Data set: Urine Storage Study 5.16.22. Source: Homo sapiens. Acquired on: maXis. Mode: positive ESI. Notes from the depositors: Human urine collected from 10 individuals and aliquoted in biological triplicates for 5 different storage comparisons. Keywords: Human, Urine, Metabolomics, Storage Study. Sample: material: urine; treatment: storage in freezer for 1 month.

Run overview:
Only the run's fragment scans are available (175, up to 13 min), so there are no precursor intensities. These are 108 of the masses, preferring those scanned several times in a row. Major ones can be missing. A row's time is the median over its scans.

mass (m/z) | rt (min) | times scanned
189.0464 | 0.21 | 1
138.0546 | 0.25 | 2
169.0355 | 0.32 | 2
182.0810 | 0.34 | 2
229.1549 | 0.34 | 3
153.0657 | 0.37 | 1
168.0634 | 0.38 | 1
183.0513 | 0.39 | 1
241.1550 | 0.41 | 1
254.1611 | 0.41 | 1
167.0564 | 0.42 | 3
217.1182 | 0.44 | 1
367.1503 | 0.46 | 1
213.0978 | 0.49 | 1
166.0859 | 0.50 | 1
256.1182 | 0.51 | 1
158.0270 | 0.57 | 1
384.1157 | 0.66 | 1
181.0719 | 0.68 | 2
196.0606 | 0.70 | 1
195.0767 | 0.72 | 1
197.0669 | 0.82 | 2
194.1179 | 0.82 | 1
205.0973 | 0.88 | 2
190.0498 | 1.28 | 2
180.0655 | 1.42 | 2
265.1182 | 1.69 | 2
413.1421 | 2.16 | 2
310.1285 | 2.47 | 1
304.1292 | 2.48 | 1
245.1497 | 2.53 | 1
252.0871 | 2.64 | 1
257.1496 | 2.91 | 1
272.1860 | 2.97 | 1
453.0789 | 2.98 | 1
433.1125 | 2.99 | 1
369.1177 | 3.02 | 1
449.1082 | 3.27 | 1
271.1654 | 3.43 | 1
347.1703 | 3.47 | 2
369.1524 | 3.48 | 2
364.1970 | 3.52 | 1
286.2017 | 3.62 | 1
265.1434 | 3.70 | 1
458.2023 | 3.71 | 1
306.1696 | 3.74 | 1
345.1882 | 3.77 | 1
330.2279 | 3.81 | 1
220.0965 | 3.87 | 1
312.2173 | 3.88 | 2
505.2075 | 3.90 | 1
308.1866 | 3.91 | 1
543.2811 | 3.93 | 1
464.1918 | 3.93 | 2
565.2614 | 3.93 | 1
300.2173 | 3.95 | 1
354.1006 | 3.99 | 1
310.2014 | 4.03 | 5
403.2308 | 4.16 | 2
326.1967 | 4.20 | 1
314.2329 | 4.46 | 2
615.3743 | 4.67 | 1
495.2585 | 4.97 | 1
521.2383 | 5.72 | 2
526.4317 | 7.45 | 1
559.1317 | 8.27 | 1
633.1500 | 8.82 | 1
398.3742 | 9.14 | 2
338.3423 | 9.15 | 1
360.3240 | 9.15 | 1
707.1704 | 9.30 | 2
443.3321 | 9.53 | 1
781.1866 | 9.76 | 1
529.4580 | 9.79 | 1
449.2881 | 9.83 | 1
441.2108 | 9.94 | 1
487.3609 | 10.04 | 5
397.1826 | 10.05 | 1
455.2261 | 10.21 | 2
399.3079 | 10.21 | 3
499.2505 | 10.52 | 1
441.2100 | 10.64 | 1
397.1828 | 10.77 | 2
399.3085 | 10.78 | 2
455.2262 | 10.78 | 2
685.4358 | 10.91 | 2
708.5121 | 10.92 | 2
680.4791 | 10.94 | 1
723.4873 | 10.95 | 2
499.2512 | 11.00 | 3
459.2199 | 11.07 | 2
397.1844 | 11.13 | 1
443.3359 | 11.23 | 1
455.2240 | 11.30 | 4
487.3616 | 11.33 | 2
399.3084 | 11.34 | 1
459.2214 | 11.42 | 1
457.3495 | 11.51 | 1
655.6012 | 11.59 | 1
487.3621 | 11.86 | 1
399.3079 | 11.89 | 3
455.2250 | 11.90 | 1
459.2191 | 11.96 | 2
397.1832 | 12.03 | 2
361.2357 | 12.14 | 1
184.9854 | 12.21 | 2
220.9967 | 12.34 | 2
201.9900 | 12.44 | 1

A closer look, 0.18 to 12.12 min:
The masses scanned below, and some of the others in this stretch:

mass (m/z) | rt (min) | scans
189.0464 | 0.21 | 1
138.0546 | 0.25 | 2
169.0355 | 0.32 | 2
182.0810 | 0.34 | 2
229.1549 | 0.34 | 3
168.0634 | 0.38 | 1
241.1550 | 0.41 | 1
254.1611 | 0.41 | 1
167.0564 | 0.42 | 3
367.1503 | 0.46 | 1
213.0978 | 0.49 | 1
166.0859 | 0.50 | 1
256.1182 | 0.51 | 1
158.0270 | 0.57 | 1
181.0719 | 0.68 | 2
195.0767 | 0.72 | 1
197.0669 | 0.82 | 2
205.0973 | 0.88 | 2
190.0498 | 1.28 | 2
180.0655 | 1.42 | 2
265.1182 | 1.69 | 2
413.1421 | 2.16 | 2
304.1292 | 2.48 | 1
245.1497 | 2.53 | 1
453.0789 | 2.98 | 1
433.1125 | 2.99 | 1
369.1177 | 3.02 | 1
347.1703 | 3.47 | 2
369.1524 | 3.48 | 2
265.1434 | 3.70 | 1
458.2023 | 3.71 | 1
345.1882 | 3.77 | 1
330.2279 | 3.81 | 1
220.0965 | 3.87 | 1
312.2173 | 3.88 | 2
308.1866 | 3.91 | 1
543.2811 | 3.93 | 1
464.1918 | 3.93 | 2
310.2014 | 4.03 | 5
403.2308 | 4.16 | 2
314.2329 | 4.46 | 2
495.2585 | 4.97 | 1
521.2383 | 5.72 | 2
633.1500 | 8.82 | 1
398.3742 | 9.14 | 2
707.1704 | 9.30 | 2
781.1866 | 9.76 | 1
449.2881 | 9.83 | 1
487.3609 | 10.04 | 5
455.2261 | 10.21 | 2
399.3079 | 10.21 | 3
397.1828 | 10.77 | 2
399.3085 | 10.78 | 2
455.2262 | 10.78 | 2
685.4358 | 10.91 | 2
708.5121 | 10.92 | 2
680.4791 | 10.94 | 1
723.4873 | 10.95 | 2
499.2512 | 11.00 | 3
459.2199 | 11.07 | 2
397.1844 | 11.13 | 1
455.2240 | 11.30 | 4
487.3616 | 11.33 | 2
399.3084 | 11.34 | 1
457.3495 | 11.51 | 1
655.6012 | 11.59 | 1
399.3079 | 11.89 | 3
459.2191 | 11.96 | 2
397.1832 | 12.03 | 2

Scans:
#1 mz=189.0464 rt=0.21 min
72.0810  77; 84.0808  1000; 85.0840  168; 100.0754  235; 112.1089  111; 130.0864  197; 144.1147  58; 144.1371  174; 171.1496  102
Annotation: No confident match or formula.

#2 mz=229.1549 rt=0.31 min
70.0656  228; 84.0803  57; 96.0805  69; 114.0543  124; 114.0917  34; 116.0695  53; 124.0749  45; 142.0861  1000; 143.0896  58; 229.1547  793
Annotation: Tentatively Tmap, CC(C(=O)N1CCCC1C(=O)[O-])[N+](C)(C)C (C11H21N2O3, [M]+).
Chance of each structure: Tmap, CC(C(=O)N1CCCC1C(=O)[O-])[N+](C)(C)C as [M]+ 67%; C[N+](C)(C)CCC(=O)N1CCCC1C(=O)O as [M]+ (in silico) 3%; something else 30%
Peak formulas, by exact mass: 70.0656 C4H8N+; 84.0803 C5H10N+; 96.0805 C6H10N+; 114.0543 C5H8NO2+; 116.0695 C5H10NO2+; 124.0749 C7H10NO+; 142.0861 C7H12NO2+; 229.1547 C11H21N2O3+ (precursor)

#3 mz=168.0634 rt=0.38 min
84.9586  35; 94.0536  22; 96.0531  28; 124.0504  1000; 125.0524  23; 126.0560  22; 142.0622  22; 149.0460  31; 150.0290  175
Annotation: The ion is C6H11NNaO3+. Another ion of the same compound would help confirm this.

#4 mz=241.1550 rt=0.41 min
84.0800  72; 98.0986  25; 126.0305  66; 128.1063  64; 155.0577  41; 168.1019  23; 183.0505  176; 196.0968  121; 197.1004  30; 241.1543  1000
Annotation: Ion formula probably C12H21N2O3+.
Chance of each structure: N,N-dimethyl-prolyl-proline, C[N+]1(C)CCCC1C(=O)N1CCCC1C(=O)O as [M]+ 21%; CN1CCCC(C(=O)N2CCCC2C(=O)O)C1 as [M+H]+ 3%; something else 76%
Peak formulas, by exact mass: 84.0800 C5H10N+; 126.0305 C6H6O3+•; 128.1063 C7H14NO+; 155.0577 C7H9NO3+•; 168.1019 C9H14NO2+; 196.0968 C10H14NO3+; 241.1543 C12H21N2O3+ (precursor)

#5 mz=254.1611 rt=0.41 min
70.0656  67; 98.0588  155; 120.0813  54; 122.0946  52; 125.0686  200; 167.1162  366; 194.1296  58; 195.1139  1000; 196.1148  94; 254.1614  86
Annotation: Ion formula probably C10H24NO6+. This spectrum alone may not be enough to confirm it. Some main peaks are unassigned, so the spectrum may be mixed.

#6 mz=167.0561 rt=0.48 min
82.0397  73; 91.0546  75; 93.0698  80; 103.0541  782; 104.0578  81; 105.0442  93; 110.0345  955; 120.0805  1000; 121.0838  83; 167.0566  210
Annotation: The ion is C6H7N4O2+. Some main peaks are unassigned, so the spectrum may be mixed.

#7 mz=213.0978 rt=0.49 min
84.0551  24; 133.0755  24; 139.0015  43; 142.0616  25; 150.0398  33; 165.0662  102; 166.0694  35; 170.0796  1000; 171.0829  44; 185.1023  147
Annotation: Tentatively CN(C=O)c1c(N)n(C)c(=O)n(C)c1=O (C8H12N4O3, [M+H]+).
Chance of each structure for C8H12N4O3 [M+H]+: CN(C=O)c1c(N)n(C)c(=O)n(C)c1=O 51%; something else 49%
Peak formulas, by exact mass: 170.0796 C6H10N4O2+•; 185.1023 C7H13N4O2+

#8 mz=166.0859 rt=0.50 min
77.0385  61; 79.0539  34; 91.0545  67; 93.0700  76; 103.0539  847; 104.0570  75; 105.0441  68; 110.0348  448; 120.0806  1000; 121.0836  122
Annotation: Tentatively Phenylalanine, NC(Cc1ccccc1)C(=O)O (C9H11NO2, [M+H]+).
Chance of each structure for C9H11NO2 [M+H]+: Phenylalanine, NC(Cc1ccccc1)C(=O)O 65%; something else 35%
Peak formulas, by exact mass: 77.0385 C6H5+; 91.0545 C7H7+; 93.0700 C7H9+; 103.0539 C8H7+; 120.0806 C8H10N+

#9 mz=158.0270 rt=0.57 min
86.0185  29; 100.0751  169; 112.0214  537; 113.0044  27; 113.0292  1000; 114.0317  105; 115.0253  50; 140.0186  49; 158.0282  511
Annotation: [M+H]+ of C6H7NO2S, probably Cc1ncsc1CC(=O)O.
Chance of each structure for C6H7NO2S [M+H]+: Cc1ncsc1CC(=O)O 74%; something else 26%
Peak formulas, by exact mass: 112.0214 C5H6NS+; 158.0282 C6H8NO2S+ (precursor)

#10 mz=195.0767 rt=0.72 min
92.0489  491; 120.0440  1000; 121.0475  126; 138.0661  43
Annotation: [M+H]+ of C9H10N2O3, probably 4-Aminohippuric acid, Nc1ccc(C(=O)NCC(=O)O)cc1. Class: Benzene and substituted derivatives.
Chance of each structure for C9H10N2O3 [M+H]+: 4-Aminohippuric acid, Nc1ccc(C(=O)NCC(=O)O)cc1 81%; something else 19%
Peak formulas, by exact mass: 92.0489 C6H6N+; 120.0440 C7H6NO+

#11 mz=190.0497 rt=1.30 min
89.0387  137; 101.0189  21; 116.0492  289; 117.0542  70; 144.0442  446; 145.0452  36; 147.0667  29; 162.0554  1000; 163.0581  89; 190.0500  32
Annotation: Tentatively Kynurenic acid, O=C(O)c1cc(=O)c2ccccc2[nH]1 (C10H7NO3, [M+H]+). This spectrum alone may not be enough to confirm it.
Chance of each structure for C10H7NO3 [M+H]+: Kynurenic acid, O=C(O)c1cc(=O)c2ccccc2[nH]1 57%; something else 43%
Peak formulas, by exact mass: 89.0387 C7H5+; 116.0492 C8H6N+; 144.0442 C9H6NO+; 162.0554 C9H8NO2+; 190.0500 C10H8NO3+ (precursor)

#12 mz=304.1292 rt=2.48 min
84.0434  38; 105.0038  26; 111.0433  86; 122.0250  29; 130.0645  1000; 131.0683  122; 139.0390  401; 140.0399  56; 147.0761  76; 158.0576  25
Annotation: Tentatively indol-3-ylacetylglutamine, NC(=O)CCC(NC(=O)Cc1c[nH]c2ccccc12)C(=O)O (C15H17N3O4, [M+H]+). Class: Carboxylic acids and derivatives.
Chance of each structure for C15H17N3O4 [M+H]+: indol-3-ylacetylglutamine, NC(=O)CCC(NC(=O)Cc1c[nH]c2ccccc12)C(=O)O 55%; something else 45%
Peak formulas, by exact mass: 111.0433 C6H7O2+; 130.0645 C9H8N+; 139.0390 C7H7O3+; 147.0761 C5H11N2O3+

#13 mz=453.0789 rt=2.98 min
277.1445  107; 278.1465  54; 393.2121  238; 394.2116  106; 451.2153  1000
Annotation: The ion is C21H18NaO10+. Another ion of the same compound would help confirm this. Some main peaks are unassigned, so the spectrum may be mixed.

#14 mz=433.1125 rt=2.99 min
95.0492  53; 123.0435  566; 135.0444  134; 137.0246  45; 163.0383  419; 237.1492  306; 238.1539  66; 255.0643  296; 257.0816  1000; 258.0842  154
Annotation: The ion is C21H21O10+.

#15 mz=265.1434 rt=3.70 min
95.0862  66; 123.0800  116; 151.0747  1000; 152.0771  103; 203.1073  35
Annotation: Tentatively Gamma-CEHC, Cc1c(O)cc2c(c1C)OC(C)(CCC(=O)O)CC2 (C15H20O4, [M+H]+). Class: Benzopyrans.
Chance of each structure for C15H20O4 [M+H]+: Gamma-CEHC, Cc1c(O)cc2c(c1C)OC(C)(CCC(=O)O)CC2 59%; Cc1cc2c(c(C)c1O)CC(CC(=O)O)C(C)(C)O2 5%; Cc1cc2c(c(C)c1O)CCC(C)(CCC(=O)O)O2 4%; Cc1cc(O)c(C)c2c1OC(C)(CCC(=O)O)CC2 3%; something else 29%
Peak formulas, by exact mass: 95.0862 C7H11+; 123.0800 C8H11O+; 151.0747 C9H11O2+

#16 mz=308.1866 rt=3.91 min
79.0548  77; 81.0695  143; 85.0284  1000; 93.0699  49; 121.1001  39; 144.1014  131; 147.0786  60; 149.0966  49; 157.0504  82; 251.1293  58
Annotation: Tentatively the lipid CAR 10:4 (C17H25NO4, [M+H]+).
Peak formulas, by exact mass: 79.0548 C6H7+; 81.0695 C6H9+; 85.0284 C4H5O2+; 93.0699 C7H9+; 144.1014 C7H14NO2+; 149.0966 C10H13O+

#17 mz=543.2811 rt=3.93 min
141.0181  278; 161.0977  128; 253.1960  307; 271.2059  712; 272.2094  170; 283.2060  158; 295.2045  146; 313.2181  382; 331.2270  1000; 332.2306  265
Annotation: Likely formula C27H42O11 ([M+H]+, ion C27H43O11+). Class: Steroids and steroid derivatives.
Chance of each structure for C27H42O11 [M+H]+: CC12CCC(OC3OC(C(=O)O)C(O)C(O)C3O)CC1CCC1C2C(=O)CC2(C)C1CCC2(O)C(O)CO 23%; Cortolone-3-glucuronide, CC12CC(OC3OC(C(=O)O)C(O)C(O)C3O)CCC1CCC1C2C(=O)CC2(C)C1CCC2(O)C(O)CO 13%; CC12CCC(O)CC1CCC1C2C(O)CC2(C)C1CCC2(O)C(=O)COC1OC(C(=O)O)C(O)C(O)C1O 5%; something else 59%
Peak formulas, by exact mass: 141.0181 C6H5O4+; 271.2059 C19H27O+; 283.2060 C20H27O+; 295.2045 C21H27O+; 331.2270 C21H31O3+

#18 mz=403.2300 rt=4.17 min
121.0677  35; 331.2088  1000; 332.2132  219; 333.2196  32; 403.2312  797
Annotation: Likely formula C18H36O8 ([M+Na]+, ion C18H36NaO8+).
Peak formulas, by exact mass: 331.2088 C15H32NaO6+; 403.2312 C18H36NaO8+ (precursor)

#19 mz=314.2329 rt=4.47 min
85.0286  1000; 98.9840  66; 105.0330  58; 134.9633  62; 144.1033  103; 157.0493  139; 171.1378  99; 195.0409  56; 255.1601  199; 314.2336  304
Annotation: The ion is C17H32NO4+. Class: Fatty Acyls. This scan alone may not settle the call.
Peak formulas, by exact mass: 85.0286 C4H5O2+; 105.0330 C7H5O+; 157.0493 C7H9O4+; 171.1378 C10H19O2+; 314.2336 C17H32NO4+ (precursor)

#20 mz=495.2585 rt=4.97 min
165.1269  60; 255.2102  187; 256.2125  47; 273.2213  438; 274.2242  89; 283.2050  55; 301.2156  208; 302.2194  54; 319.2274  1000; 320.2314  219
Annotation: Ion formula probably C26H39O9+.
Chance of each structure for C26H38O9 [M+H]+: CC12CCC3C(CCC4C(C)(C(=O)OC5OC(C(=O)O)C(O)C(O)C5O)CCCC34C)(CC1=O)C2 (in silico) 11%; something else 89%
Peak formulas, by exact mass: 165.1269 C11H17O+; 255.2102 C19H27+; 273.2213 C19H29O+; 283.2050 C20H27O+; 301.2156 C20H29O2+; 319.2274 C20H31O3+

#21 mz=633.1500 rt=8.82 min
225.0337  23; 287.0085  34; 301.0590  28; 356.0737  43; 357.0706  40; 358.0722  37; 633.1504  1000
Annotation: Likely siloxane background ion. This scan alone may not settle the call.

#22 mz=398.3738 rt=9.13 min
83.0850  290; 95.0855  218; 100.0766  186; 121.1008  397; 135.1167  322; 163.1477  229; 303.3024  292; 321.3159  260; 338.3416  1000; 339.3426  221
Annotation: Formula candidates: C23H48N3O2+ 0.33. Fragments with one fitting formula: 163.1477 C12H19+, 135.1167 C10H15+, 121.1008 C9H13+, 95.0855 C7H11+, 83.0850 C6H11+.

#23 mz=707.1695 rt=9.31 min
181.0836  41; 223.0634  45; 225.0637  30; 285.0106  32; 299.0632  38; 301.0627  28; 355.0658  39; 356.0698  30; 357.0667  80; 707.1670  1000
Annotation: Likely siloxane background ion. This scan alone may not settle the call.

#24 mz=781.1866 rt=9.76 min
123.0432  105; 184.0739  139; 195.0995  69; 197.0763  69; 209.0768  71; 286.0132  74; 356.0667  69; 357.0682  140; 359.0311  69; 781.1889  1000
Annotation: Likely siloxane background ion. This scan alone may not settle the call.

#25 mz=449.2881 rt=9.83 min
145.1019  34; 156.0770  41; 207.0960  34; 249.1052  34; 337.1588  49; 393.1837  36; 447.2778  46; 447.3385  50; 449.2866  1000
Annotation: Ion formula probably C24H42NaO6+. Another ion of the same compound would help confirm this.

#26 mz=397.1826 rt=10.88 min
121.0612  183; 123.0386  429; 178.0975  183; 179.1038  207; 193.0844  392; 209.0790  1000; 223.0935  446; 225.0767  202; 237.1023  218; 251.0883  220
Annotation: Ion formula probably C18H30NaO8+. This scan alone may not settle the call.

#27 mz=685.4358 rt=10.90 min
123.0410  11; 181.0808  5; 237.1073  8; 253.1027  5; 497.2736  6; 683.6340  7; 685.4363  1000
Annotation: Ion formula probably C42H63NaO4P+. Another ion of the same compound would help confirm this.

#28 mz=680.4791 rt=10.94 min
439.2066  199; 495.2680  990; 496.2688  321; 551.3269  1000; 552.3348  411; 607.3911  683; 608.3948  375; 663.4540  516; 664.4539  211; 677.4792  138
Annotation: [M+NH4]+ of C42H63O4P, probably Tris(2,4-di-tert-butylphenyl)phosphate, CC(C)(C)c1ccc(OP(=O)(Oc2ccc(C(C)(C)C)cc2C(C)(C)C)Oc2ccc(C(C)(C)C)cc2C(C)(C)C)c(C(C)(C)C)c1. Class: Organic phosphoric acids and derivatives.
Chance of each structure for C42H63O4P [M+NH4]+: Tris(2,4-di-tert-butylphenyl)phosphate, CC(C)(C)c1ccc(OP(=O)(Oc2ccc(C(C)(C)C)cc2C(C)(C)C)Oc2ccc(C(C)(C)C)cc2C(C)(C)C)c(C(C)(C)C)c1 74%; something else 26%
Peak formulas, by exact mass: 551.3269 C34H48O4P+; 552.3348 C34H49O4P+•; 607.3911 C38H56O4P+; 608.3948 C38H57O4P+•; 663.4540 C42H64O4P+

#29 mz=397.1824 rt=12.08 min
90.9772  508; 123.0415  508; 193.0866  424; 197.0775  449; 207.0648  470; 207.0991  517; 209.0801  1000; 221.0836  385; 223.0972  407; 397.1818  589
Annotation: Ion formula probably C18H30NaO8+. This scan alone may not settle the call.
Peak formulas, by exact mass: 123.0415 C5H8NaO2+; 197.0775 C8H14NaO4+; 207.0648 C11H11O4+; 207.0991 C10H16NaO3+; 209.0801 C11H13O4+; 397.1818 C18H30NaO8+ (precursor)

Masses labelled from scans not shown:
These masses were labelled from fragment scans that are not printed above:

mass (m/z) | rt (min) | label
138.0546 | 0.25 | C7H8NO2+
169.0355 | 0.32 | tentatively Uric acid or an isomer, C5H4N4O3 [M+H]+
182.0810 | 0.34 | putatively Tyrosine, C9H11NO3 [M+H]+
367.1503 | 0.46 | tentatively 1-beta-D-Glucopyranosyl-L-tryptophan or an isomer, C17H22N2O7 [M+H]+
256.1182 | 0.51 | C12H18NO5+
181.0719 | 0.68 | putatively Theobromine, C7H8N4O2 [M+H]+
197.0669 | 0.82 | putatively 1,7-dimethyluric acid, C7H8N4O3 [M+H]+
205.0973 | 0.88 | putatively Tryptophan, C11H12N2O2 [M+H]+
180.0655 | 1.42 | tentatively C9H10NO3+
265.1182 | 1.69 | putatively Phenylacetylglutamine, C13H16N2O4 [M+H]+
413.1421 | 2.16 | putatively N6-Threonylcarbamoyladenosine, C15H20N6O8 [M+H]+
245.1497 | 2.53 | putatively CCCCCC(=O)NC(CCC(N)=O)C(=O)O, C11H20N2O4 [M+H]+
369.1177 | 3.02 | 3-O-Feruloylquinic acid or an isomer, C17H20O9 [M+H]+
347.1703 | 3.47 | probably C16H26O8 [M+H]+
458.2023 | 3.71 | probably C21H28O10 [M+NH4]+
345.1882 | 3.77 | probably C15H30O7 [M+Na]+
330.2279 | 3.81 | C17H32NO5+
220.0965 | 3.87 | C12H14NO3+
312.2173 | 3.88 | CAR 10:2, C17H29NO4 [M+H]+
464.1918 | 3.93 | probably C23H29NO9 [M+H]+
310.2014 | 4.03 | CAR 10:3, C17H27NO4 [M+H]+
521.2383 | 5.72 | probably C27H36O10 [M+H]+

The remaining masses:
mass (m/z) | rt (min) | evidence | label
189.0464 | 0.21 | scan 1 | unknown
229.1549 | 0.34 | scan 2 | tentatively Tmap, C11H21N2O3 [M]+
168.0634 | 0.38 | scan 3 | probably C6H11NNaO3+
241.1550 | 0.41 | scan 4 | tentatively C12H21N2O3+
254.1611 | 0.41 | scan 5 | tentatively C10H24NO6+ (the spectrum may be mixed)
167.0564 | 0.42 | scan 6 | probably C6H7N4O2+ (the spectrum may be mixed)
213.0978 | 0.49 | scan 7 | tentatively CN(C=O)c1c(N)n(C)c(=O)n(C)c1=O, C8H12N4O3 [M+H]+
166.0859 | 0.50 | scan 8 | tentatively Phenylalanine, C9H11NO2 [M+H]+
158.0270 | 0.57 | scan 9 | likely Cc1ncsc1CC(=O)O, C6H7NO2S [M+H]+
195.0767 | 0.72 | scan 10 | likely 4-Aminohippuric acid, C9H10N2O3 [M+H]+
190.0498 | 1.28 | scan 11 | tentatively Kynurenic acid, C10H7NO3 [M+H]+
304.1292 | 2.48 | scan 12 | tentatively indol-3-ylacetylglutamine, C15H17N3O4 [M+H]+
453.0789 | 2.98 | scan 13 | probably C21H18NaO10+ (the spectrum may be mixed)
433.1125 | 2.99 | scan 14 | probably C21H21O10+
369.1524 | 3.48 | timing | probably [M+Na]+ of the molecule that gives 347.1703 (C16H26O8)
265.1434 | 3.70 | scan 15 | tentatively Gamma-CEHC, C15H20O4 [M+H]+
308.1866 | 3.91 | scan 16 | tentatively CAR 10:4, C17H25NO4 [M+H]+
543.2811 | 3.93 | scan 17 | probably C27H42O11 [M+H]+
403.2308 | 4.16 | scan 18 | probably C18H36O8 [M+Na]+
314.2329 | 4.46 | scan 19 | probably C17H32NO4+
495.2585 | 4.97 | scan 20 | tentatively C26H39O9+
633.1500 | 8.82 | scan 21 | probably a siloxane background ion
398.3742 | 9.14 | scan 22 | unknown
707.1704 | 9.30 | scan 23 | probably a siloxane background ion
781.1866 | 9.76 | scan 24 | probably a siloxane background ion
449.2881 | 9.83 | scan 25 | tentatively C24H42NaO6+
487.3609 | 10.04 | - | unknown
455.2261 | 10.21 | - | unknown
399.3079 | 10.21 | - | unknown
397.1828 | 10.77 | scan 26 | tentatively C18H30NaO8+
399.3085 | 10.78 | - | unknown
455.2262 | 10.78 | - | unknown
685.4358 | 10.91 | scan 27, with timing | probably [M+Na]+ of the molecule that gives 680.4791 (likely Tris(2,4-di-tert-butylphenyl)phosphate), usually a lab contaminant
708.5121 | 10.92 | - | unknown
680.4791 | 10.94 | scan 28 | likely Tris(2,4-di-tert-butylphenyl)phosphate, C42H63O4P [M+NH4]+, usually a lab contaminant
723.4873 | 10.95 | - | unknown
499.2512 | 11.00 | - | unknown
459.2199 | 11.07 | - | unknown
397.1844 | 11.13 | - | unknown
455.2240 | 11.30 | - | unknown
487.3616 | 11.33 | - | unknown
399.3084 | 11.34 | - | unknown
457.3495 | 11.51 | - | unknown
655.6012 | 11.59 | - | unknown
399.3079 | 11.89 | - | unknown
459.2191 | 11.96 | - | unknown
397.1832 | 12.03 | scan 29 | tentatively C18H30NaO8+

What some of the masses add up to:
- At 3.47 min, 2 masses probably come from one molecule, C16H26O8: 347.1703 [M+H]+ and 369.1524 [M+Na]+.
- At 10.94 min, 2 masses probably come from one molecule, likely Tris(2,4-di-tert-butylphenyl)phosphate (C42H63O4P), usually a lab contaminant: 680.4791 [M+NH4]+ and 685.4358 [M+Na]+.